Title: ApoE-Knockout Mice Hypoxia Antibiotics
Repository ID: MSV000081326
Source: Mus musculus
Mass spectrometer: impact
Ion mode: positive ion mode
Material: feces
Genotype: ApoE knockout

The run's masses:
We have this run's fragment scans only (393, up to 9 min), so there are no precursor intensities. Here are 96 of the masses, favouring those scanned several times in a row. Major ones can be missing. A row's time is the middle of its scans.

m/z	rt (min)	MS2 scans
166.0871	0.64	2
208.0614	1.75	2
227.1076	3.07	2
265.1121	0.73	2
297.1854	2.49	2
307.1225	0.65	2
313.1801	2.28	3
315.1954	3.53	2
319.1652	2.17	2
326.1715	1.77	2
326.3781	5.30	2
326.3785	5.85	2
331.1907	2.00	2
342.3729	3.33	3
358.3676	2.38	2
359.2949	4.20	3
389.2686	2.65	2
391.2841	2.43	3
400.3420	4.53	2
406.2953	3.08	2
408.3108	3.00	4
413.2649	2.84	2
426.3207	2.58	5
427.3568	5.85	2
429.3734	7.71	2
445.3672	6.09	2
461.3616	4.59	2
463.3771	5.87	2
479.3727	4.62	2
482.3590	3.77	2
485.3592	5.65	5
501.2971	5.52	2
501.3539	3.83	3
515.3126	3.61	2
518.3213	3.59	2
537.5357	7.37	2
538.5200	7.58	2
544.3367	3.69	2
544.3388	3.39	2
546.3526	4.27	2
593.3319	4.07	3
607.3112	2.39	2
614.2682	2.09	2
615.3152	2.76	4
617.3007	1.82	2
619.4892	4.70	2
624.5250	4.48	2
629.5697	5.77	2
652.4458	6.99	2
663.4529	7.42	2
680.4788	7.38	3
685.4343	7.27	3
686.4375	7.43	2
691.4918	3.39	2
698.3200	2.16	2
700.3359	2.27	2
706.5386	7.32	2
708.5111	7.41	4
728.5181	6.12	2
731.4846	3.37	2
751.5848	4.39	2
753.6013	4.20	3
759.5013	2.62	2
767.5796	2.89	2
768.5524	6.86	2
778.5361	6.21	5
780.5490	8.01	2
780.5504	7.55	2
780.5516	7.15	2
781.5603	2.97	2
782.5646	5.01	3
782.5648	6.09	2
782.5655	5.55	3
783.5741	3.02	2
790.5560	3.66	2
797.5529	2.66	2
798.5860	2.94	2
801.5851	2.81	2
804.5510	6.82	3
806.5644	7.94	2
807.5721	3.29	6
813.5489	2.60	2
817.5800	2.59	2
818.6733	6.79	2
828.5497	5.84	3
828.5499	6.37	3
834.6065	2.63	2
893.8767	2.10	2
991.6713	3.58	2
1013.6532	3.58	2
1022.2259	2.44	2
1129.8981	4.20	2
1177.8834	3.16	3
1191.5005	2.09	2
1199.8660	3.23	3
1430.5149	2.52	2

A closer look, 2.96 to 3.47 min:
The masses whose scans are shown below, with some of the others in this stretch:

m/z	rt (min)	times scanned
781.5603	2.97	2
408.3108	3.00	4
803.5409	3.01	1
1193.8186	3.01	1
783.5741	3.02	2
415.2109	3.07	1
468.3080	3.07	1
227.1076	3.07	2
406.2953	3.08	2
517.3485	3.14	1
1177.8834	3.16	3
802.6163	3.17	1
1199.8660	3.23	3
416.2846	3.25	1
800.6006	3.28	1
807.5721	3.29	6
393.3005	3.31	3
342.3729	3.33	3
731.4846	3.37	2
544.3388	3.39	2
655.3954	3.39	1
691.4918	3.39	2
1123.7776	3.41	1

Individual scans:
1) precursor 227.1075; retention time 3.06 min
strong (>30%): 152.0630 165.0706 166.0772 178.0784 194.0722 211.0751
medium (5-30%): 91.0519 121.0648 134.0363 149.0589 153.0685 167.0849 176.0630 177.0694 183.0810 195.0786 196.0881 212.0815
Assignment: Tentatively Pinosylvin methyl ether, COc1cc(O)cc(C=Cc2ccccc2)c1 (C15H14O2, [M+H]+).
Ranked candidates for C15H14O2 [M+H]+: Pinosylvin methyl ether, COc1cc(O)cc(C=Cc2ccccc2)c1, p=0.62 | 5-methoxy-2-[(E)-2-phenylethenyl]phenol, COc1ccc(C=Cc2ccccc2)c(O)c1, p=0.06 | something else, p=0.32

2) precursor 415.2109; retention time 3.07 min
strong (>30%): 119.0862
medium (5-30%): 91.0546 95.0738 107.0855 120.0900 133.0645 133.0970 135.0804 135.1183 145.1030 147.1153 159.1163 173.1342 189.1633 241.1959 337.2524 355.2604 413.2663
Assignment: Ion formula C24H31O6+; adduct and structure open. A better scan would help confirm this.

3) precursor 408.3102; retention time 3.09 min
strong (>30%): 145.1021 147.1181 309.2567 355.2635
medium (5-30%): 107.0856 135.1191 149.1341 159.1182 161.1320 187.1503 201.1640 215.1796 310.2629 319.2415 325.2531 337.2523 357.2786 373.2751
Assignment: Losses from the precursor: H2O + NH3 to 373.2751. Assigned product ions: 355.2635 C24H35O2+, 309.2567 C23H33+, 147.1181 C11H15+. Tentatively 12-Ketolithocholic acid, CC(CCC(=O)O)C1CCC2C3CCC4CC(O)CCC4(C)C3CC(=O)C12C (C24H38O4, [M+NH4]+). Class: Steroids and steroid derivatives.
Ranked candidates for C24H38O4 [M+NH4]+: 12-Ketolithocholic acid, CC(CCC(=O)O)C1CCC2C3CCC4CC(O)CCC4(C)C3CC(=O)C12C, p=0.54 | 7beta-Hydroxy-12-oxo-5beta-cholan-24-oic Acid, CC(CCC(=O)O)C1CCC2C3C(O)CC4CCCCC4(C)C3CC(=O)C12C, p=0.07 | 3a,7k-chenodeoxy-cholic-acid, CC(CCC(=O)O)C1CCC2C3C(=O)CC4CC(O)CCC4(C)C3CCC12C, p=0.06 | something else, p=0.33

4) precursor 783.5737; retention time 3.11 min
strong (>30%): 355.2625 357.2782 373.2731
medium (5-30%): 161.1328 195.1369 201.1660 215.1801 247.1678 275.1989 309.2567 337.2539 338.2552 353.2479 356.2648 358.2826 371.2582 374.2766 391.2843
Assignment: Fragment formulas: 373.2731 C24H37O3+, 357.2782 C24H37O2+, 355.2625 C24H35O2+. Best ion formula, uncertain: C48H79O8+.
Ranked candidates for C48H78O8 [M+H]+: CC(CCC(=O)OC1CCC2(C)C(C1)CC(O)C1C2CC(O)C2(C)C(C(C)CCC(=O)O)CCC12)C1CCC2C3CCC4CC(O)CCC4(C)C3CC(O)C12C, p=0.29 | CC(CCC(=O)O)C1CCC2C3C(O)CC4CC(OC(=O)CCC(C)C5CCC6C7C(O)CC8CC(O)CCC8(C)C7CC(O)C56C)CCC4(C)C3CCC12C, p=0.14 | CC(CCC(=O)OC1CCC2(C)C(C1)CC(O)C1C2CC(O)C2(C)C(C(C)CCC(=O)O)CCC12)C1CCC2C3C(O)CC4CC(O)CCC4(C)C3CCC12C, p=0.04 | something else, p=0.53

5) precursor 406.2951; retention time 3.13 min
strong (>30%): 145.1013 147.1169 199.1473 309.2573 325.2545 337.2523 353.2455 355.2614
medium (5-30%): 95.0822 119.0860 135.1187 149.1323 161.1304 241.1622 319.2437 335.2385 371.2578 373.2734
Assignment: Losses from the precursor: H2O + NH3 to 371.2578. Ion C24H40NO4+, likely [M+NH4]+ of C24H36O4; structure open.
Ranked candidates: 3,12-Diketocholanic acid, CC(CCC(=O)O)C1CCC2C3CCC4CC(=O)CCC4(C)C3CC(=O)C12C as [M+NH4]+, p=0.49 | CC(CCC(N)=O)C1CCC2C3C(O)CC4CC(O)CCC4(C)C3CC(=O)C12C as [M+H]+, p=0.04 | 7,12-Dioxo-5beta-cholan-24-oic acid, CC(CCC(=O)O)C1CCC2C3C(=O)CC4CCCCC4(C)C3CC(=O)C12C as [M+NH4]+, p=0.03 | something else, p=0.44

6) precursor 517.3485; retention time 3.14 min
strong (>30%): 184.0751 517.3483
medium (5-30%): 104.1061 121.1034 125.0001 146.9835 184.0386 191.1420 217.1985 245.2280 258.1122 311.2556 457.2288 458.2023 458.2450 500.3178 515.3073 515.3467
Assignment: Fragments with one fitting formula: 104.1061 C5H14NO+.

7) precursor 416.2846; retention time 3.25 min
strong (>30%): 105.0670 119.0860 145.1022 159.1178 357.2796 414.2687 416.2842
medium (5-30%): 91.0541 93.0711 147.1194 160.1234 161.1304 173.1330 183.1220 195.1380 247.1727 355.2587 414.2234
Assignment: Best ion formula, uncertain: C24H40NaO4+. The selected precursor is its M+1 isotope peak.

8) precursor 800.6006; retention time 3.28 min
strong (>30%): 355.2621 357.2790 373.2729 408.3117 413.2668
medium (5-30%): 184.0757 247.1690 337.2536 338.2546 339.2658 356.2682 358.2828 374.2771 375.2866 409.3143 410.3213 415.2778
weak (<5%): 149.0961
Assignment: Best ion formula, uncertain: C48H82NO8+.

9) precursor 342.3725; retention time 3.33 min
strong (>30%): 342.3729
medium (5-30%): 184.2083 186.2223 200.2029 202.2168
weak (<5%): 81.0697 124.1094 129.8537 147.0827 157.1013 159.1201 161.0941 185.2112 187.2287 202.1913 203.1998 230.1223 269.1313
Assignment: Fragment formulas: 202.2168 C12H28NO+, 186.2223 C12H28N+, 81.0697 C6H9+. Best ion formula, uncertain: C22H48NO+.

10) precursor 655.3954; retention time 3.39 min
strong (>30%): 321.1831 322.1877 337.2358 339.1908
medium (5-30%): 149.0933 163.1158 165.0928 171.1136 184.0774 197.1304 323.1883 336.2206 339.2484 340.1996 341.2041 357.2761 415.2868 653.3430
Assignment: Best ion formula, uncertain: C40H56NaO6+. A better scan would help confirm this.

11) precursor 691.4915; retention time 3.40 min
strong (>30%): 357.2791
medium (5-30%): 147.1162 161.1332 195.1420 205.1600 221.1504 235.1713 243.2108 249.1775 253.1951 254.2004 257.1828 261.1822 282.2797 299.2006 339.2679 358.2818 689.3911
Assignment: Fragments with one fitting formula: 161.1332 C12H17+.

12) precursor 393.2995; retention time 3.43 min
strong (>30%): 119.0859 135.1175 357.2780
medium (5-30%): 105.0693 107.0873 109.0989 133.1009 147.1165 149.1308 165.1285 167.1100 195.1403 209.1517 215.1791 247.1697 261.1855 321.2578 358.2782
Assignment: Losses from the precursor: 2 H2O to 357.2780. Assigned ions: 357.2780 C24H37O2+, 135.1175 C10H15+, 119.0859 C9H11+. [M+H]+ of C24H40O4; probably Deoxycholic acid, CC(CCC(=O)O)C1CCC2C3CCC4CC(O)CCC4(C)C3CC(O)C12C or a near isomer.
Ranked candidates: Deoxycholic acid, CC(CCC(=O)O)C1CCC2C3CCC4CC(O)CCC4(C)C3CC(O)C12C as [M+H]+, p=0.48 | Isodeoxycholic acid, CC(CCC(=O)O)C1CCC2C3C(O)CC4CCCCC4(C)C3CC(O)C12C as [M+H]+, p=0.11 | 11beta,12beta-Dihydroxy-5beta-cholan-24-oic Acid, CC(CCC(=O)O)C1CCC2C3CCC4CCCCC4(C)C3C(O)C(O)C12C as [M+H]+, p=0.06 | CC(CCC(=O)O)C1CCC2C3CCC4CC(O)CCC4(C)C3C(O)CC12C as [M+H]+, p=0.05 | CC(CCC(=O)O)C1CCC(C)C2C(O)CC3CC(O)CCC3(C)C2CC(O)C1 as [M+H-H2O]+, p=0.03 | something else, p=0.27

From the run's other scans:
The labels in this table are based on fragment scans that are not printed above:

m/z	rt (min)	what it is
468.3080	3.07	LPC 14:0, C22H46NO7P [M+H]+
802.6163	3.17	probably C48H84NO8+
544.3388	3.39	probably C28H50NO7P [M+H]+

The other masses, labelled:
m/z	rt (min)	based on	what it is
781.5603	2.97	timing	probably [2M+H]+ of the molecule that gives 408.3108 (tentatively 12-Ketolithocholic acid)
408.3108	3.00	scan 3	tentatively 12-Ketolithocholic acid, C24H38O4 [M+NH4]+
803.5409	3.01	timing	probably [2M+Na]+ of the molecule that gives 408.3108 (tentatively 12-Ketolithocholic acid)
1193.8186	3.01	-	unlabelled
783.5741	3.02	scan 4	tentatively C48H79O8+
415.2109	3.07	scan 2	probably C24H31O6+
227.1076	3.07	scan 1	tentatively Pinosylvin methyl ether, C15H14O2 [M+H]+
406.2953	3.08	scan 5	probably C24H36O4 [M+NH4]+
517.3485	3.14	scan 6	unlabelled
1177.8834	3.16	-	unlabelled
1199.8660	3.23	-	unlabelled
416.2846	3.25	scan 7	perhaps an isotope peak of C24H40NaO4+
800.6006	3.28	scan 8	tentatively C48H82NO8+
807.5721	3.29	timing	probably [2M+Na]+ of the molecule that gives 393.3005 (likely Deoxycholic acid or an isomer)
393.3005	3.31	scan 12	likely Deoxycholic acid or an isomer, C24H40O4 [M+H]+
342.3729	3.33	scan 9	tentatively C22H48NO+
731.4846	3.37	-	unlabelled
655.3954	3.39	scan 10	tentatively C40H56NaO6+
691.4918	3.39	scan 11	unlabelled
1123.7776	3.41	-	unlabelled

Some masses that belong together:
- At 3.00 min, 3 masses probably come from one molecule, tentatively 12-Ketolithocholic acid (C24H38O4): 408.3108 [M+NH4]+, 781.5603 [2M+H]+ and 803.5409 [2M+Na]+.
- At 3.31 min, 2 masses probably come from one molecule, likely Deoxycholic acid or an isomer (C24H40O4): 393.3005 [M+H]+ and 807.5721 [2M+Na]+.